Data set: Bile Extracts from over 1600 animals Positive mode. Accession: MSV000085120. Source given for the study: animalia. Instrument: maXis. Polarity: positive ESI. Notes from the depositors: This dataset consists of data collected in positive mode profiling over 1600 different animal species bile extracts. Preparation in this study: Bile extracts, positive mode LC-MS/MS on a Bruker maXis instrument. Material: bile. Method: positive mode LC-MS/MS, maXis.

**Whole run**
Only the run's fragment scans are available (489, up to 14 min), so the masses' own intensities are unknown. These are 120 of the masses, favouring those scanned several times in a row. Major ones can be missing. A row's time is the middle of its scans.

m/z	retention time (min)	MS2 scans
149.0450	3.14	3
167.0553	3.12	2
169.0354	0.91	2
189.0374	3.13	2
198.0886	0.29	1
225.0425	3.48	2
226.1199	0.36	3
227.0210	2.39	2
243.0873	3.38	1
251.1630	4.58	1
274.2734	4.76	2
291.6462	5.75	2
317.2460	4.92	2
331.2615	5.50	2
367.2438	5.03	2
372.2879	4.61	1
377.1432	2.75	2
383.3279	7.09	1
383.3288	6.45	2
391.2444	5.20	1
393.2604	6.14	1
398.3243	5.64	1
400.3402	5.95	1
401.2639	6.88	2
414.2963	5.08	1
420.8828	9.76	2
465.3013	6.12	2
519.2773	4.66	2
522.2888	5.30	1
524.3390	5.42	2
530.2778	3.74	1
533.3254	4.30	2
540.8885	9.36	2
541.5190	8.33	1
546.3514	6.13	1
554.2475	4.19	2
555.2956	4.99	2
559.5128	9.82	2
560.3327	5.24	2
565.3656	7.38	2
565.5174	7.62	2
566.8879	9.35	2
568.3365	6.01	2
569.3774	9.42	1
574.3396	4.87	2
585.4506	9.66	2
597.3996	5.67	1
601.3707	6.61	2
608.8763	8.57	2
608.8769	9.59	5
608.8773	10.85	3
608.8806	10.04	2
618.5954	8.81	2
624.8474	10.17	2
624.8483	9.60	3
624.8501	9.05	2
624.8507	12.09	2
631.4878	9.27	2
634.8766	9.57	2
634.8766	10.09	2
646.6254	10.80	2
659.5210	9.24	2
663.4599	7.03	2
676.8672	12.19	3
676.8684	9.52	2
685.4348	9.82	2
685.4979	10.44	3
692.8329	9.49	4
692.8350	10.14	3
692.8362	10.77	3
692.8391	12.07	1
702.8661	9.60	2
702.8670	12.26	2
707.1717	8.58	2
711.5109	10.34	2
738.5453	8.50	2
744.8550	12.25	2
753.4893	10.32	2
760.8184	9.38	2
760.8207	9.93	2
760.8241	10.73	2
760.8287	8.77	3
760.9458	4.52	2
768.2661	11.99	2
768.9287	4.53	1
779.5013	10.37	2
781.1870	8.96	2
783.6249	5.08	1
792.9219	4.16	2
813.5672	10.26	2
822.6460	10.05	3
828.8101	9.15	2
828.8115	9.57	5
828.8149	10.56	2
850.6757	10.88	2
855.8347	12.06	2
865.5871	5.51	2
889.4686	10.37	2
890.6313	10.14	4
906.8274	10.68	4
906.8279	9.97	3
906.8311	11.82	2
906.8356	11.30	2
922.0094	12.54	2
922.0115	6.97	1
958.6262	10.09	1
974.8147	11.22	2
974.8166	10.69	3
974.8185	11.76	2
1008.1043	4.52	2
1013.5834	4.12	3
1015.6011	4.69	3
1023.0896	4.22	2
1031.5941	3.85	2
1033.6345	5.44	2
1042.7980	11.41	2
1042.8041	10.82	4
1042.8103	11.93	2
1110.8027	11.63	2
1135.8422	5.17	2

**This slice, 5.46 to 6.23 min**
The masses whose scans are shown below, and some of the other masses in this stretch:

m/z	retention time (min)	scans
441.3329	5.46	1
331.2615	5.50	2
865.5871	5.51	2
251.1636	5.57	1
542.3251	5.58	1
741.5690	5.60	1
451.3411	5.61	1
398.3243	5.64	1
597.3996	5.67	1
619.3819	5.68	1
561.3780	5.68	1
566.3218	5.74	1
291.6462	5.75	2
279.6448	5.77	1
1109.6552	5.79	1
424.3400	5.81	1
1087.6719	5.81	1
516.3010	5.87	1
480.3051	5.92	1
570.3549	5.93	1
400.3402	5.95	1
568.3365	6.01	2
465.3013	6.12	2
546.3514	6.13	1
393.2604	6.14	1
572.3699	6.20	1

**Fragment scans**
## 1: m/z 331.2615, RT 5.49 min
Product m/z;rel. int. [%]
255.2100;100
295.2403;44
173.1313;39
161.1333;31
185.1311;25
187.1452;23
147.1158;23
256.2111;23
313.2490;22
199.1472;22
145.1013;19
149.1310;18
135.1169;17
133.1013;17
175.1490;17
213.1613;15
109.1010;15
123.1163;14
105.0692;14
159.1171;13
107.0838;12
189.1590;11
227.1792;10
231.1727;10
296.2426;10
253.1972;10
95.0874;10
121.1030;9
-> The ion is C22H35O2+. Likely class: Steroids and steroid derivatives.
Possible structures for C22H34O2 [M+H]+ (probability):
- CC(C=O)C1CCC2C3CC=C4CC(O)CCC4(C)C3CCC12C: 7%
- CC#CC1(O)CCC2C3CCC4CC(O)CCC4(C)C3CCC21C: 5%
- not listed: 88%

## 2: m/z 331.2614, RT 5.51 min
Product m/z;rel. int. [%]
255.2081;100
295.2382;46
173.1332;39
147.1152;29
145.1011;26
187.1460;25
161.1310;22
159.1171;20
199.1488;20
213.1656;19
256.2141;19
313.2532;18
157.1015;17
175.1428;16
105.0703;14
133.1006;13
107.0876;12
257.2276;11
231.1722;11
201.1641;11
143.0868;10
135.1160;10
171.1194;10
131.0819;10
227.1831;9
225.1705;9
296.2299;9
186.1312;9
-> C22H35O2+; most likely C22H34O2 as [M+H]+. No structure assigned. Likely class: Steroids and steroid derivatives.
Possible structures for C22H34O2 [M+H]+ (probability):
- CC(C=O)C1CCC2C3CC=C4CC(O)CCC4(C)C3CCC12C: 28%
- CC(C=O)C1CCC2C3CC(O)C45CC4CCC5(C)C3CCC12C: 4%
- not listed: 68%

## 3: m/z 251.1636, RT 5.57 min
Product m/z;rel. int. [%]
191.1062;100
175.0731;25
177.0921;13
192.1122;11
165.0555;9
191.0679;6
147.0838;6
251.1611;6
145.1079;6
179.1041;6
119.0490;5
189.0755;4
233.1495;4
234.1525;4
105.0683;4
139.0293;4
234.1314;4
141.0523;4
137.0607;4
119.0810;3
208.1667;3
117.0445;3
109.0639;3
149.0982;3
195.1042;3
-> C15H23O3+; most likely C15H22O3 as [M+H]+. No structure assigned.

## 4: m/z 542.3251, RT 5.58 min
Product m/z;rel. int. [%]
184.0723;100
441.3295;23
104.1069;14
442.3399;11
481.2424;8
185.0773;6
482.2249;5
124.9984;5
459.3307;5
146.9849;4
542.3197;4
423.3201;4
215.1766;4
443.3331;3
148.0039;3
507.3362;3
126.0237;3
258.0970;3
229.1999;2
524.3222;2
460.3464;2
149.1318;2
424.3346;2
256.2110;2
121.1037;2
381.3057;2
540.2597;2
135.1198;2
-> C28H49NO7P+; most likely C28H48NO7P as [M+H]+. No structure assigned. Likely class: Glycerophospholipids.

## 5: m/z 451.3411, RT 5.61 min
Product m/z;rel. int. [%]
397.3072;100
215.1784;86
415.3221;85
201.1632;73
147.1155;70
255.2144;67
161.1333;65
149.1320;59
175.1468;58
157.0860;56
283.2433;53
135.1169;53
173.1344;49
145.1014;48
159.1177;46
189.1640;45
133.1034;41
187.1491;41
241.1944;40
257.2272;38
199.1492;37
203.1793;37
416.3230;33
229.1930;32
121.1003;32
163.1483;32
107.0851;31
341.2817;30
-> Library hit: CC(CCC(O)C(C)C(=O)O)C1CCC2C3C(O)CC4CC(O)CCC4(C)C3CCC12C; C27H46O5; [M+H]+.

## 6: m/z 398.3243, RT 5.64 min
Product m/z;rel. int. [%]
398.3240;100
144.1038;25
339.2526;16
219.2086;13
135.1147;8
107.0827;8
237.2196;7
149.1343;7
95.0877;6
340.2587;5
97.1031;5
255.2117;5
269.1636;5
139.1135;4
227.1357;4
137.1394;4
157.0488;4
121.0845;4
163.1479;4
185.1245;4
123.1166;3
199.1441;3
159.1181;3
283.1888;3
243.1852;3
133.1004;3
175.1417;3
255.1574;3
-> Best ion formula, uncertain: C23H44NO4+.

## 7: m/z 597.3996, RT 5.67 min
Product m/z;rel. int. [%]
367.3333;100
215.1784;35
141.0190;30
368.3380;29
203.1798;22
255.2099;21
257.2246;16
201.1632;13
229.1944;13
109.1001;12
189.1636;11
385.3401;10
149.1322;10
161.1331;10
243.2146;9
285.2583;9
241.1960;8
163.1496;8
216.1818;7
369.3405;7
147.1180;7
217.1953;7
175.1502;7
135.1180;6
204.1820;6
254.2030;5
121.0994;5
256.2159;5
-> C33H57O9+; most likely C33H56O9 as [M+H]+. No structure assigned. Likely class: Steroids and steroid derivatives.

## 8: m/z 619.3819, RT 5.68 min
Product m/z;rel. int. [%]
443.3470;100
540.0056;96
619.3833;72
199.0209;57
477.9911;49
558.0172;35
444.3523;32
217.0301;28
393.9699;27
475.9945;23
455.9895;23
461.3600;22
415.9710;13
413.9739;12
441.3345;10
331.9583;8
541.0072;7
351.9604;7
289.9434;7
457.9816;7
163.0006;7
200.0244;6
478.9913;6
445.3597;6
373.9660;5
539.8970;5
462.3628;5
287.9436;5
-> Elutes with scan 7, and the two masses fit one molecule, C33H56O9, as [M+H]+ there and [M+Na]+ here. The ion is then C33H56NaO9+.

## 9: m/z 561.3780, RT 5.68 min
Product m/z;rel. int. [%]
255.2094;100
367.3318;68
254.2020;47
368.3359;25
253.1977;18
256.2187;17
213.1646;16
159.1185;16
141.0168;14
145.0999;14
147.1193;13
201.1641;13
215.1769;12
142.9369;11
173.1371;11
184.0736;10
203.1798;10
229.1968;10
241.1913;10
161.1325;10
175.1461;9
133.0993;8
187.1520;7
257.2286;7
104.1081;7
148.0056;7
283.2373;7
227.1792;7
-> Elutes with scan 7, and the two masses fit one molecule, C33H56O9, as [M+H]+ there and [M+H-2H2O]+ here. So this ion is probably C33H53O7+.
Possible structures for C33H52O7 [M+H]+ (probability):
- Vitamin D3 glucosiduronate, C=C1CCC(OC2OC(C(=O)O)C(O)C(O)C2O)CC1=CC=C1CCCC2(C)C1CCC2C(C)CCCC(C)C: 29%
- not listed: 71%

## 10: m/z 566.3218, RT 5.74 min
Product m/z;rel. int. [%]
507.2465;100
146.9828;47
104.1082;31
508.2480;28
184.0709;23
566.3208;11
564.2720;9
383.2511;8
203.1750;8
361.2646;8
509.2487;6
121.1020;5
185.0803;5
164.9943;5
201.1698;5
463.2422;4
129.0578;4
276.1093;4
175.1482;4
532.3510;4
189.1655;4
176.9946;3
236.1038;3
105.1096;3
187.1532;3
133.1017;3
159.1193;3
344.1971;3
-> Best ion formula, uncertain: C28H50NNaO7P+. Another ion of the same compound would help confirm this.

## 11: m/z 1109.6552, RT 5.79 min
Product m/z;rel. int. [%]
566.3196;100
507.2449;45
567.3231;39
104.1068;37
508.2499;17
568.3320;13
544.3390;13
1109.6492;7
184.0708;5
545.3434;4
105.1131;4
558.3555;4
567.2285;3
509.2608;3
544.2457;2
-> Best ion formula, uncertain: C56H100N2NaO14P2+. Some main peaks are unassigned, so the spectrum may be mixed.

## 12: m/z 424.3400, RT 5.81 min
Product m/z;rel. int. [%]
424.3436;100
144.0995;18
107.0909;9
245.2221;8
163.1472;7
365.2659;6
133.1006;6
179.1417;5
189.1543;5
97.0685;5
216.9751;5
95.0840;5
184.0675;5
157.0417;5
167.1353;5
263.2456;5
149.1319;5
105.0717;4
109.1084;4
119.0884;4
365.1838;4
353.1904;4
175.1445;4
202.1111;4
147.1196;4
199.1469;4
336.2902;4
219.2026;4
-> Best ion formula, uncertain: C25H46NO4+. This scan alone may not settle the call.

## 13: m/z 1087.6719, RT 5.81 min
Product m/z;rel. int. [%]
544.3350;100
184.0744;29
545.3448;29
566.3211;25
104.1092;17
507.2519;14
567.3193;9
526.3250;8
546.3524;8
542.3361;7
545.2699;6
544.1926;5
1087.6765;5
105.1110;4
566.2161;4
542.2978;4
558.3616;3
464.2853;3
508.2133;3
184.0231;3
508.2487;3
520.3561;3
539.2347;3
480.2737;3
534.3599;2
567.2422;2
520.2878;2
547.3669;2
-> The ion is C56H101N2O14P2+. Some main peaks are unassigned, so the spectrum may be mixed.

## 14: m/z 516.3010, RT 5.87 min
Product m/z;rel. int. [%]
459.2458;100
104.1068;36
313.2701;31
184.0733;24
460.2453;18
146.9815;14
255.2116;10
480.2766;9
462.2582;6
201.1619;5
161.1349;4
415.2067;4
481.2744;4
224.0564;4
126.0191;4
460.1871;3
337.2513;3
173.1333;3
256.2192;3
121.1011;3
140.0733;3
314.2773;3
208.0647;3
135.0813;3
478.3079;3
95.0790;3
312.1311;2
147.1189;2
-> Best ion formula, uncertain: C26H46NO7S+. This scan alone may not settle the call.

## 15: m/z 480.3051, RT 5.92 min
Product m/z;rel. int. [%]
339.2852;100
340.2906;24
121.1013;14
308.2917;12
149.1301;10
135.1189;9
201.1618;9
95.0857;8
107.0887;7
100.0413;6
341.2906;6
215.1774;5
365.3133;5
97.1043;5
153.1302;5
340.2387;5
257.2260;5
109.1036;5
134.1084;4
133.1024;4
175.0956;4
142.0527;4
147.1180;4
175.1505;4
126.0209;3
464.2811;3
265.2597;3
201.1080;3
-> [M+H]+ of LPE 18:1, C23H46NO7P (rule-based lipid annotation). Double-bond position and branching are not determined.

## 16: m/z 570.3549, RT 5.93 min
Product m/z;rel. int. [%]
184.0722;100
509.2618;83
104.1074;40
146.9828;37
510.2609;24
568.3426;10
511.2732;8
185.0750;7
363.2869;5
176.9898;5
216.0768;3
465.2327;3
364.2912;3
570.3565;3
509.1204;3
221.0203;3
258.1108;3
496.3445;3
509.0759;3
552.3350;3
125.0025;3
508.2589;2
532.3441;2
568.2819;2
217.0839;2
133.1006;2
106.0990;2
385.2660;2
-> C30H53NO7P+; most likely C30H52NO7P as [M+H]+. No structure assigned. Likely class: Glycerophospholipids. This scan alone may not settle the call.

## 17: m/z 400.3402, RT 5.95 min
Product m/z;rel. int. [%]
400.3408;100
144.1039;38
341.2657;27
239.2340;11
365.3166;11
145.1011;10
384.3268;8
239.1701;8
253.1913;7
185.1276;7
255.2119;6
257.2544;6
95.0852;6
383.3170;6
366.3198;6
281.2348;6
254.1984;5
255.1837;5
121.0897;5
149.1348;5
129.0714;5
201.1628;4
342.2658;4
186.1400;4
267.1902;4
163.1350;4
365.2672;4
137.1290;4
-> Best ion formula, uncertain: C23H46NO4+.

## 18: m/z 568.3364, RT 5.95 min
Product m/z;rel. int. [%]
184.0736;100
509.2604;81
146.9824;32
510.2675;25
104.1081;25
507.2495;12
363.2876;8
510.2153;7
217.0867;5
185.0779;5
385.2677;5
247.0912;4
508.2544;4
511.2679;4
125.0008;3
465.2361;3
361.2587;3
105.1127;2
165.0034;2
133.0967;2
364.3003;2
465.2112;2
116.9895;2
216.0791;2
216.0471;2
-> Best ion formula, uncertain: C28H52NNaO7P+. Likely class: Glycerophospholipids.

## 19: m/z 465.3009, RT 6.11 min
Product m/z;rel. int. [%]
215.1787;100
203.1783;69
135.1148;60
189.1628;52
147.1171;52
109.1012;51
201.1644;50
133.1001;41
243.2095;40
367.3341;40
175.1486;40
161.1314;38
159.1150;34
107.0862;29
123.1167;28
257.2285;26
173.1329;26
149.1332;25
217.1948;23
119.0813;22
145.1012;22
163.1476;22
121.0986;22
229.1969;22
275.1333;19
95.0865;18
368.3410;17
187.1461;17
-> C27H45O4S+; most likely C27H48O6S as [M+H-2H2O]+. No structure assigned. Likely class: Steroids and steroid derivatives.
Possible structures (probability):
- CC(CCCC(C)C1CCC2C3C(O)CC4CC(O)CCC4(C)C3CCC12C)COS(=O)(=O)O as [M+H-2H2O]+ (in silico): 10%
- CC(C)=CCCC(C)C1CCC2C3CC=C4CC(OS(=O)(=O)O)CCC4(C)C3CCC12C as [M+H]+: 7%
- CC(C)C(CCC(C)C1CCC2C3C(O)CC4CC(O)CCC4(C)C3CCC12C)OS(=O)(=O)O as [M+H-2H2O]+: 5%
- not listed: 78%

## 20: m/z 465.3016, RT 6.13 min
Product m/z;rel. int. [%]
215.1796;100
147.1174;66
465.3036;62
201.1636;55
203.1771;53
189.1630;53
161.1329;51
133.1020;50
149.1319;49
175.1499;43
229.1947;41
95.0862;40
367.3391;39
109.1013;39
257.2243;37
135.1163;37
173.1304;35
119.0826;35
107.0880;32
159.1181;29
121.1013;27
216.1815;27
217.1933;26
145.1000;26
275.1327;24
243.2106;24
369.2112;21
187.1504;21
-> Level 3: related to the [M+H-H2O]+ ion of 26-Hydroxycholesterol, CC(CO)CCCC(C)C1CCC2C3CC=C4CC(O)CCC4(C)C3CCC12C, with +O3S (+79.9568 Da). Ion formula C27H45O4S+. Reads as sulfate added. Treat the relationship as a lead only.

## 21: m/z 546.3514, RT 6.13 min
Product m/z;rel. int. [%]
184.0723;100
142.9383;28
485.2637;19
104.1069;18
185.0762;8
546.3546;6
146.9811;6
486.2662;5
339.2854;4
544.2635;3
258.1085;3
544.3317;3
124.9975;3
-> The ion is C26H54NNaO7P+. Likely class: Glycerophospholipids. This scan alone may not settle the call.

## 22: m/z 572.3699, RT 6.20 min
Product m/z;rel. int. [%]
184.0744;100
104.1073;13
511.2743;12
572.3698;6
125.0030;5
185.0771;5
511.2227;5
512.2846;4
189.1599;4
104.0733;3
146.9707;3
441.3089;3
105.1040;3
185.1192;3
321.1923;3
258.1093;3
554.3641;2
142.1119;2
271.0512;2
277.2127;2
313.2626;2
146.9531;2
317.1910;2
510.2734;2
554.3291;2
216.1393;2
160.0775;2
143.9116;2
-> LPC 22:4, C30H54NO7P, [M+H]+; lysophosphatidylcholine by its class-specific fragments.

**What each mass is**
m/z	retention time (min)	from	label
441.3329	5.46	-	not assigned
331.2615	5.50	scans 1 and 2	probably C22H34O2 [M+H]+
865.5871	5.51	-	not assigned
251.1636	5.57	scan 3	probably C15H22O3 [M+H]+
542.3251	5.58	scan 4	probably C28H48NO7P [M+H]+
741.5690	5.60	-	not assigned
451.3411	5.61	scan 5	putatively CC(CCC(O)C(C)C(=O)O)C1CCC2C3C(O)CC4CC(O)CCC4(C)C3CCC12C, C27H46O5 [M+H]+
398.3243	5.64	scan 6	tentatively C23H44NO4+
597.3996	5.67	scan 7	probably C33H56O9 [M+H]+
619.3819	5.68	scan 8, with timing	probably [M+Na]+ of the molecule that gives 597.3996 (C33H56O9)
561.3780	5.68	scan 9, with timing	probably [M+H-2H2O]+ of the molecule that gives 597.3996 (C33H56O9)
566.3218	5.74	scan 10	tentatively C28H50NNaO7P+
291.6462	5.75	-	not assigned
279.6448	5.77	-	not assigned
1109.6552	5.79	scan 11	tentatively C56H100N2NaO14P2+ (the spectrum may be mixed)
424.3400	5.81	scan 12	tentatively C25H46NO4+
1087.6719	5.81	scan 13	probably C56H101N2O14P2+ (the spectrum may be mixed)
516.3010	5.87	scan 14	tentatively C26H46NO7S+
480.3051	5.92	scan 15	LPE 18:1, C23H46NO7P [M+H]+
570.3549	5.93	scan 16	probably C30H52NO7P [M+H]+
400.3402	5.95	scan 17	tentatively C23H46NO4+
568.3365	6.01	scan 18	tentatively C28H52NNaO7P+
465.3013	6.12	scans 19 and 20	probably C27H48O6S [M+H-2H2O]+
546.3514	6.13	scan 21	probably C26H54NNaO7P+
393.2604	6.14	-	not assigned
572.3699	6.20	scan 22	LPC 22:4, C30H54NO7P [M+H]+

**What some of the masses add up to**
- At 5.67 min, 3 masses probably come from one molecule, C33H56O9: 597.3996 [M+H]+, 619.3819 [M+Na]+ and 561.3780 [M+H-2H2O]+.